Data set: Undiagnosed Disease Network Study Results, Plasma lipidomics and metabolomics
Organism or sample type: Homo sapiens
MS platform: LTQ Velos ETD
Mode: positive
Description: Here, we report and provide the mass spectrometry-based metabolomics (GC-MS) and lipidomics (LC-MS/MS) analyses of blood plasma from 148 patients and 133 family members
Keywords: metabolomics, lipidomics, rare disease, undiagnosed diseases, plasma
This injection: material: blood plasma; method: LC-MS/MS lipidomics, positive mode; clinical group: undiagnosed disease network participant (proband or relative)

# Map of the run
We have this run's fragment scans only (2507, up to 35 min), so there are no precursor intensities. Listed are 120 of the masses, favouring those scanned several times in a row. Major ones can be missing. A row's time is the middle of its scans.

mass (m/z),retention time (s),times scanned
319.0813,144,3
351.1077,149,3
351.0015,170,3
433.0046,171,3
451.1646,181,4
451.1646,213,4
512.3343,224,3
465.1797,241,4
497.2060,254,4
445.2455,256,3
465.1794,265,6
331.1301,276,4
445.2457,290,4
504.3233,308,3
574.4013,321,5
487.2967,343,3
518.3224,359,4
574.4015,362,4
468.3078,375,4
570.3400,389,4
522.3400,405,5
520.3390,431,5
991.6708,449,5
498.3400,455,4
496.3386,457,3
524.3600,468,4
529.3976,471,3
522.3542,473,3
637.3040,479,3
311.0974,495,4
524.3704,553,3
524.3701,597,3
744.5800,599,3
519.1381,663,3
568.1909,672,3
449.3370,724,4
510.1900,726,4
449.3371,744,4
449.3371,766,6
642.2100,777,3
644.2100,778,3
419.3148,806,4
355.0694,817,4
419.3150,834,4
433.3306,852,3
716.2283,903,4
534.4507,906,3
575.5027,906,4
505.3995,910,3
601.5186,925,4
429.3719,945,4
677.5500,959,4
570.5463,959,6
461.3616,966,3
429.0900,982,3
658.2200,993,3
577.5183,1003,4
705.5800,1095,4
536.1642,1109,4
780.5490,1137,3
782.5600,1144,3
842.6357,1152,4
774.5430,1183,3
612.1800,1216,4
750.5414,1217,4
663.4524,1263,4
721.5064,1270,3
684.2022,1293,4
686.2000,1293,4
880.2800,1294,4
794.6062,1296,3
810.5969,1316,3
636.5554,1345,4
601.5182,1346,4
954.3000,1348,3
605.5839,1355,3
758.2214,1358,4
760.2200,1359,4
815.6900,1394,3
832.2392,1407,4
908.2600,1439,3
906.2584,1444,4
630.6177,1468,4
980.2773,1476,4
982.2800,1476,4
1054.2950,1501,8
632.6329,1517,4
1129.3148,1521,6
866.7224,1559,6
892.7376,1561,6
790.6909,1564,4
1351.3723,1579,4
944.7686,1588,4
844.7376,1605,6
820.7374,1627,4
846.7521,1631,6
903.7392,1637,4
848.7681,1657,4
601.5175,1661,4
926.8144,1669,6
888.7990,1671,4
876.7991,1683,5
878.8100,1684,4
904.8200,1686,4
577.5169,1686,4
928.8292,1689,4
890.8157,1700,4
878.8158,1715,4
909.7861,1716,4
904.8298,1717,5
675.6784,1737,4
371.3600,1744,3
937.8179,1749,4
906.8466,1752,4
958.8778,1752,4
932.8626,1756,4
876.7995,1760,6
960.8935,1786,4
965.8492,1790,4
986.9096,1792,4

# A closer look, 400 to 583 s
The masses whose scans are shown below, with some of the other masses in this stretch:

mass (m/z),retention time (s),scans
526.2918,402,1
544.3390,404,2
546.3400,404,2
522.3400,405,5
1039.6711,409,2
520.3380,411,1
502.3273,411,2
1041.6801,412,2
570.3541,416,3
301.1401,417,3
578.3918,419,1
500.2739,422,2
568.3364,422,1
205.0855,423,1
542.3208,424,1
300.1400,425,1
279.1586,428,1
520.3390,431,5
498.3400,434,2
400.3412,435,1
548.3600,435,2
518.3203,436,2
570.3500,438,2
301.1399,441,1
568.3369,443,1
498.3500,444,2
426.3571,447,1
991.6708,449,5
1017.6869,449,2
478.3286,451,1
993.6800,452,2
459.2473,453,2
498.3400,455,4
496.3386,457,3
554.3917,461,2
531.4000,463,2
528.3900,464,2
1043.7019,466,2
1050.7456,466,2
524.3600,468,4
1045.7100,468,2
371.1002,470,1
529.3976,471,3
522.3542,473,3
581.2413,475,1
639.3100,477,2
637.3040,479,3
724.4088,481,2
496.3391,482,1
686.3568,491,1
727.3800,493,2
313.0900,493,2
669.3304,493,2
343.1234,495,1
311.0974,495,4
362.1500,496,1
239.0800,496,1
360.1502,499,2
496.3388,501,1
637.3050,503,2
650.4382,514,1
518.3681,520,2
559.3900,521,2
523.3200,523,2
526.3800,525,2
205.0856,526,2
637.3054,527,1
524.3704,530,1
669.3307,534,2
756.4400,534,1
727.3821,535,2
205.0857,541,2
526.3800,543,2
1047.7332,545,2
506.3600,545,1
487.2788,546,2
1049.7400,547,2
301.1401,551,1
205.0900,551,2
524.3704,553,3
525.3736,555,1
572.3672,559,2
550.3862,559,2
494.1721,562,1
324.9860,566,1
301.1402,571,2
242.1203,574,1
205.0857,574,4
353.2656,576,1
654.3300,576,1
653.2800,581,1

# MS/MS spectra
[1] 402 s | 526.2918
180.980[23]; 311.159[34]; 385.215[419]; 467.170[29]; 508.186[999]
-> Best ion formula, uncertain: C30H36N7O2+. Some main peaks are unassigned, so the spectrum may be mixed.

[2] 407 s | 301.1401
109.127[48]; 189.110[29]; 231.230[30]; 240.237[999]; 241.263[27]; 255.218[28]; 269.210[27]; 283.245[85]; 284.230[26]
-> Composition C16H22NaO4+; not identified further. Another ion of the same compound would help confirm this. Some main peaks are unassigned, so the spectrum may be mixed.

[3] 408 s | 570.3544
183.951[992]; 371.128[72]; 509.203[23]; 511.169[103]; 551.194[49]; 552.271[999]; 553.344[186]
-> Best ion formula, uncertain: C30H53NO7P+. This scan alone may not settle the call. Some main peaks are unassigned, so the spectrum may be mixed.

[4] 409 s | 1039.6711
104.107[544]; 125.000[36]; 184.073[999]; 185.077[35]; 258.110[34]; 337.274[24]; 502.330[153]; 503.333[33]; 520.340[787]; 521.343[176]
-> Fragment formulas: 184.073 C5H15NO4P+, 104.107 C5H14NO+. Best ion formula, uncertain: C52H101N2O14P2+. (p = 0.84) Likely class: Glycerophospholipids.

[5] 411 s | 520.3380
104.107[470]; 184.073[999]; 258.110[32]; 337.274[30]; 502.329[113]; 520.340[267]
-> Fragment formulas: 502.329 C26H49NO6P+, 184.073 C5H15NO4P+, 104.107 C5H14NO+. [M+H]+ of LPC 18:2, C26H50NO7P (rule-based lipid annotation).

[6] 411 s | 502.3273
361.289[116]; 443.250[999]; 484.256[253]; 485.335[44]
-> Best ion formula, uncertain: C26H49NO6P+. This scan alone may not settle the call.

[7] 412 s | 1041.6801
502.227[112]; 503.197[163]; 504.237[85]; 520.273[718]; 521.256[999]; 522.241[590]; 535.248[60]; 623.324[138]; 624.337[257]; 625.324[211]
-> Best ion formula, uncertain: C52H101N2O14P2+. What was isolated is the M+2 isotope of that ion.

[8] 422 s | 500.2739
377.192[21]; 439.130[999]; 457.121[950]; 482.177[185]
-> Composition C23H44NNaO7P+; not identified further. This scan alone may not settle the call. Some main peaks are unassigned, so the spectrum may be mixed.

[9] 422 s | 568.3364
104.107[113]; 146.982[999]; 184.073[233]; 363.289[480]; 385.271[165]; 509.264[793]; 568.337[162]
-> Fragment formulas: 509.264 C25H43NaO7P+, 363.289 C23H39O3+, 146.982 C2H5NaO4P+, 104.107 C5H14NO+. Ion C28H52NNaO7P+, likely [M+Na]+ of C28H52NO7P; structure open. (p = 0.72) Likely class: Glycerophospholipids.

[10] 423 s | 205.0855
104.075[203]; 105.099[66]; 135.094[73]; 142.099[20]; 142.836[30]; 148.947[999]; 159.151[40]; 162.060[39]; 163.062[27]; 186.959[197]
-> Best ion formula, uncertain: C12H13O3+. This scan alone may not settle the call. Some main peaks are unassigned, so the spectrum may be mixed.

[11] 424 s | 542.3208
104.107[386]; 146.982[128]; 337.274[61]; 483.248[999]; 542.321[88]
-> Peaks explained: 483.248 C23H41NaO7P+, 337.274 C21H37O3+, 146.982 C2H5NaO4P+, 104.107 C5H14NO+. Ion C26H50NNaO7P+, likely [M+Na]+ of C26H50NO7P; structure open. (p = 0.97) Likely class: Glycerophospholipids.

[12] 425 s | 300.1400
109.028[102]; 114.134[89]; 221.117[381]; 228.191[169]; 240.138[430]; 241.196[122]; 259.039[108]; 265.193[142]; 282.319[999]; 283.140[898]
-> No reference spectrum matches. No confident formula.

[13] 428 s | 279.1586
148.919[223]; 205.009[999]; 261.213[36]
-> Best ion formula, uncertain: C16H23O4+. Some main peaks are unassigned, so the spectrum may be mixed.

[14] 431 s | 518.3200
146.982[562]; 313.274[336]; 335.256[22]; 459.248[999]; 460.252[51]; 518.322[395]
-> A weak lead: LPC 16:0, C24H50NO7P, [M+Na]+. (p = 0.64)

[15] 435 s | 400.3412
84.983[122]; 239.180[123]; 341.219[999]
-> Composition C23H46NO4+; not identified further. This scan alone may not settle the call. Some main peaks are unassigned, so the spectrum may be mixed.

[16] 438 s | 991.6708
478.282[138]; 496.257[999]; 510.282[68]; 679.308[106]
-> Best ion formula, uncertain: C48H101N2O14P2+. This scan alone may not settle the call.

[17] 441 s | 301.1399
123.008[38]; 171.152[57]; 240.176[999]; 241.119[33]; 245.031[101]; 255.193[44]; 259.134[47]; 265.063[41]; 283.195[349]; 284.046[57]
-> Composition C16H22NaO4+; not identified further. Another ion of the same compound would help confirm this.

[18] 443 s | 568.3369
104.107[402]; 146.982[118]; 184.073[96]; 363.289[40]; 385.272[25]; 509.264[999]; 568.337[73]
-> Assigned product ions: 509.264 C25H43NaO7P+, 104.107 C5H14NO+. Ion C28H52NNaO7P+, likely [M+Na]+ of C28H52NO7P; structure open. (p = 0.92)

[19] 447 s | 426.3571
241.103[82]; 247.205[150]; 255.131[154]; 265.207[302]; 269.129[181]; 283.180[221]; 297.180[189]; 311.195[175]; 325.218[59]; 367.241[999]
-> Best ion formula, uncertain: C25H48NO4+. This scan alone may not settle the call. Some main peaks are unassigned, so the spectrum may be mixed.

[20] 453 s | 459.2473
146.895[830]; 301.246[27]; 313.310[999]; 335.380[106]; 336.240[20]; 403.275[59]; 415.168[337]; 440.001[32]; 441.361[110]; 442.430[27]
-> A weak lead: LPA 18:1, C21H41O7P, [M+Na]+.

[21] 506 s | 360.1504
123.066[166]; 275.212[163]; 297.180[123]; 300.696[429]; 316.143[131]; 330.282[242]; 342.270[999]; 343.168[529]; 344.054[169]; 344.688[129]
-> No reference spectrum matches. No confident formula. Low-mass fragments fit 123.066 C5H7N4+.

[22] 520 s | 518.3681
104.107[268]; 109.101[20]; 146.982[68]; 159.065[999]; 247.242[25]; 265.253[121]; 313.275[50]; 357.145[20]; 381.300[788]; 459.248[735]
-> Assigned ions: 381.300 C23H41O4+, 313.275 C19H37O3+, 265.253 C18H33O+, 159.065 C7H11O4+. Composition C27H52NO8+; not identified further. (p = 0.99)

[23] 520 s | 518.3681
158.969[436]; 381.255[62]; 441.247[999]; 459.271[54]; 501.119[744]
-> Composition C27H52NO8+; not identified further. This scan alone may not settle the call. Some main peaks are unassigned, so the spectrum may be mixed.

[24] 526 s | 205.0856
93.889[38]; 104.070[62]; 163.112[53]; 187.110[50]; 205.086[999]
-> Best ion formula, uncertain: C12H13O3+.

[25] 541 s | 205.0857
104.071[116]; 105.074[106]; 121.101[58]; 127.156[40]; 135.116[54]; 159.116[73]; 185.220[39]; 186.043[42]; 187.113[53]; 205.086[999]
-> Composition C12H13O3+; not identified further. This scan alone may not settle the call.

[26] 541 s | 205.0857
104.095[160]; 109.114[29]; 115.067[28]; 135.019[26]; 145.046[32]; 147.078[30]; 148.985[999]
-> Best ion formula, uncertain: C12H13O3+. This scan alone may not settle the call. Some main peaks are unassigned, so the spectrum may be mixed.

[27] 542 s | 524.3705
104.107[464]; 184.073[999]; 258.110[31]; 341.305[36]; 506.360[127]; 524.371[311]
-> Assigned ions: 506.360 C26H53NO6P+, 184.073 C5H15NO4P+, 104.107 C5H14NO+. Lipid: LPC 18:0 (C26H54NO7P, [M+H]+).

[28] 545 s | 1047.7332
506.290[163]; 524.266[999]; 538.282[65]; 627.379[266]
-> Fragments: 627.379 C30H61O9P2+, 506.290 C31H40NO5+. Best ion formula, uncertain: C52H109N2O14P2+. Some main peaks are unassigned, so the spectrum may be mixed.

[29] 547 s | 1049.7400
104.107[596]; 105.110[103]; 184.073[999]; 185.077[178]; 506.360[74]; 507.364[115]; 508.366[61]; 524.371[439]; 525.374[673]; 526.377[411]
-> Composition C52H109N2O14P2+; not identified further. What was isolated is the M+2 isotope of that ion.

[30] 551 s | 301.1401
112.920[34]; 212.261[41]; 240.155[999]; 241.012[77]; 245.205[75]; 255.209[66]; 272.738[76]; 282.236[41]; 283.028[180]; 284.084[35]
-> Best ion formula, uncertain: C16H22NaO4+. This scan alone may not settle the call.

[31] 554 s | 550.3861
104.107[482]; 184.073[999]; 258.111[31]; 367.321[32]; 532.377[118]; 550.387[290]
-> Assigned ions: 532.377 C28H55NO6P+, 184.073 C5H15NO4P+, 104.107 C5H14NO+. [M+H]+ of LPC 20:1, C28H56NO7P (rule-based lipid annotation).

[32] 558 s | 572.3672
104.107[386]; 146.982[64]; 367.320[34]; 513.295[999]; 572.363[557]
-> Comes out with scan 31, and the two masses fit one molecule, C28H56NO7P, as [M+H]+ there and [M+Na]+ here. From this scan alone: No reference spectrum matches. Ranked ion formulas (unconfirmed): C28H56NNaO7P+, score 0.84. The first would be C28H56NO7P as [M+Na]+. Mass differences fit C3H9N to 513.295. Low-mass fragments fit 104.107 C5H14NO+. Commonly read as 104.107 (choline), though other structures fit.

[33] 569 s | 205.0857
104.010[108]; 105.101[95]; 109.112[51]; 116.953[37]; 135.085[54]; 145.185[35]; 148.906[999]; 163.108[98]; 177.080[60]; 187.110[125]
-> Best ion formula, uncertain: C12H13O3+. This scan alone may not settle the call. Some main peaks are unassigned, so the spectrum may be mixed.

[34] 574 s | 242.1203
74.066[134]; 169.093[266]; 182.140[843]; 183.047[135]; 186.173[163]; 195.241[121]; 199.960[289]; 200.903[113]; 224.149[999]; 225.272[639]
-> Best ion formula, uncertain: C12H20NO2S+. This scan alone may not settle the call. Some main peaks are unassigned, so the spectrum may be mixed.

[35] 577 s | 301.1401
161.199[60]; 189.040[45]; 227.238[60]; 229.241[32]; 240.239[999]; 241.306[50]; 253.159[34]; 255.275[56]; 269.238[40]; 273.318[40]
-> Composition C16H22NaO4+; not identified further. Another ion of the same compound would help confirm this.

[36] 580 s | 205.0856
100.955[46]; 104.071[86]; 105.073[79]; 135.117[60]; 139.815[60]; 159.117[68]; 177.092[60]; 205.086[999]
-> Best ion formula, uncertain: C12H13O3+. This scan alone may not settle the call.

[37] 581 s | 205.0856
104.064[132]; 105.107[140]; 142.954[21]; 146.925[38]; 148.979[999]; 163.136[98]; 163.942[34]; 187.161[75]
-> Best ion formula, uncertain: C12H13O3+. This scan alone may not settle the call. Some main peaks are unassigned, so the spectrum may be mixed.

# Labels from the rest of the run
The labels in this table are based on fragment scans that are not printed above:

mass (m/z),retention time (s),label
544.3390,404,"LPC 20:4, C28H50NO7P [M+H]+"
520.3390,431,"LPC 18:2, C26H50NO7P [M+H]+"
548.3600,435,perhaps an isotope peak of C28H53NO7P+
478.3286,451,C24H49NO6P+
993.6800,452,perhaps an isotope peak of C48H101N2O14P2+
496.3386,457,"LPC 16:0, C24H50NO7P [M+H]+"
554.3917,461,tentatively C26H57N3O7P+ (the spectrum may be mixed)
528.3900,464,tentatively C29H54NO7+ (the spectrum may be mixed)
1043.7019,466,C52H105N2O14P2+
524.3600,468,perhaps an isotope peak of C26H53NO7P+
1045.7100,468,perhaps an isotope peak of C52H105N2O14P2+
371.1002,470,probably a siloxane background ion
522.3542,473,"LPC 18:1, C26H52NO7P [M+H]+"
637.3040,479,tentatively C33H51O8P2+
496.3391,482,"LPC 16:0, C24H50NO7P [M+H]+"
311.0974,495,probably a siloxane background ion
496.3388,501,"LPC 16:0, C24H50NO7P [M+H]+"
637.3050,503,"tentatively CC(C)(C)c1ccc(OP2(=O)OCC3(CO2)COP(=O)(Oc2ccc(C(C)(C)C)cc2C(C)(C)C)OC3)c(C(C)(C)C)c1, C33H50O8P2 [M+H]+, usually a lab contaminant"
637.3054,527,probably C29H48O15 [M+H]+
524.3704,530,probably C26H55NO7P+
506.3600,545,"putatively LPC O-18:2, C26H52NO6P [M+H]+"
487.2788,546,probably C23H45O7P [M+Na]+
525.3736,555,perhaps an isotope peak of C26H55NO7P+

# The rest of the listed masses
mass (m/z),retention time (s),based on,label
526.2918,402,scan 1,tentatively C30H36N7O2+ (the spectrum may be mixed)
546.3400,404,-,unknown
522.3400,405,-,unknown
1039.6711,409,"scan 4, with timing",probably [2M+H]+ of the molecule that gives 520.3380 (LPC 18:2)
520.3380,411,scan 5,"LPC 18:2, C26H50NO7P [M+H]+"
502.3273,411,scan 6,tentatively C26H49NO6P+
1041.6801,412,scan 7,perhaps an isotope peak of C52H101N2O14P2+
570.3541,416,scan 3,tentatively C30H53NO7P+ (the spectrum may be mixed)
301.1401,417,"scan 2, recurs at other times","probably C16H22NaO4+ (the spectrum may be mixed) (perhaps background, or a peak's tail)"
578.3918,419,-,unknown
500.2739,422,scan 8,probably C23H44NNaO7P+ (the spectrum may be mixed)
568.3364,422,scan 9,probably C28H52NO7P [M+Na]+
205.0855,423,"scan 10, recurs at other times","tentatively C12H13O3+ (the spectrum may be mixed) (perhaps background, or a peak's tail)"
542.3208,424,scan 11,probably C26H50NO7P [M+Na]+
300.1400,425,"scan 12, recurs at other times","unknown (perhaps background, or a peak's tail)"
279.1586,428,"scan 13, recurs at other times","tentatively C16H23O4+ (the spectrum may be mixed) (perhaps background, or a peak's tail)"
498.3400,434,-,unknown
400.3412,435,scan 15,probably C23H46NO4+ (the spectrum may be mixed)
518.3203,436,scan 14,"tentatively LPC 16:0, C24H50NO7P [M+Na]+"
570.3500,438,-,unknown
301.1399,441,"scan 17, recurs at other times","probably C16H22NaO4+ (perhaps background, or a peak's tail)"
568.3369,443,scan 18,probably C28H52NO7P [M+Na]+
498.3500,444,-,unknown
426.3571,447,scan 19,tentatively C25H48NO4+ (the spectrum may be mixed)
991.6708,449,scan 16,tentatively C48H101N2O14P2+
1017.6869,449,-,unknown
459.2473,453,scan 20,"tentatively LPA 18:1, C21H41O7P [M+Na]+"
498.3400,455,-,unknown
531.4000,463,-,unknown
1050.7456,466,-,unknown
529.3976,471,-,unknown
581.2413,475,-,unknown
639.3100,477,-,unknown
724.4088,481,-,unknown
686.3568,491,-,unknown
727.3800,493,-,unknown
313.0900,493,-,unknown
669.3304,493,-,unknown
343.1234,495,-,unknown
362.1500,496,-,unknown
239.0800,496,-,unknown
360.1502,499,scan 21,unknown
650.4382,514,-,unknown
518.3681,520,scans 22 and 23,C27H52NO8+
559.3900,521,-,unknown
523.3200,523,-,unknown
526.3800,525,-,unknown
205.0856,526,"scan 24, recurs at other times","tentatively C12H13O3+ (perhaps background, or a peak's tail)"
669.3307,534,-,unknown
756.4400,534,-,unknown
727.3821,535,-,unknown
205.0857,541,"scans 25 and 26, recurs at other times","probably C12H13O3+ (perhaps background, or a peak's tail)"
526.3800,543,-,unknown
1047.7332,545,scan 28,tentatively C52H109N2O14P2+ (the spectrum may be mixed)
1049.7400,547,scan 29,perhaps an isotope peak of C52H109N2O14P2+
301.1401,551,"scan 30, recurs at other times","tentatively C16H22NaO4+ (perhaps background, or a peak's tail)"
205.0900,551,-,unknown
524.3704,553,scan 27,"LPC 18:0, C26H54NO7P [M+H]+"
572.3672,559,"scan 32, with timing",probably [M+Na]+ of the molecule that gives 550.3862 (LPC 20:1)
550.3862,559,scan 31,"LPC 20:1, C28H56NO7P [M+H]+"
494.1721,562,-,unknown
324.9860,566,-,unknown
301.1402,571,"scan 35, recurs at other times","probably C16H22NaO4+ (perhaps background, or a peak's tail)"
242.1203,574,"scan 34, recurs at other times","tentatively C12H20NO2S+ (the spectrum may be mixed) (perhaps background, or a peak's tail)"
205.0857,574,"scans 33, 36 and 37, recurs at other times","tentatively C12H13O3+ (the spectrum may be mixed) (perhaps background, or a peak's tail)"
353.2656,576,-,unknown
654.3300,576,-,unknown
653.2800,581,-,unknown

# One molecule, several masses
- At 411 s, 2 masses probably come from one molecule, LPC 18:2 (C26H50NO7P): 520.3380 [M+H]+ and 1039.6711 [2M+H]+.
- At 559 s, 2 masses probably come from one molecule, LPC 20:1 (C28H56NO7P): 550.3862 [M+H]+ and 572.3672 [M+Na]+.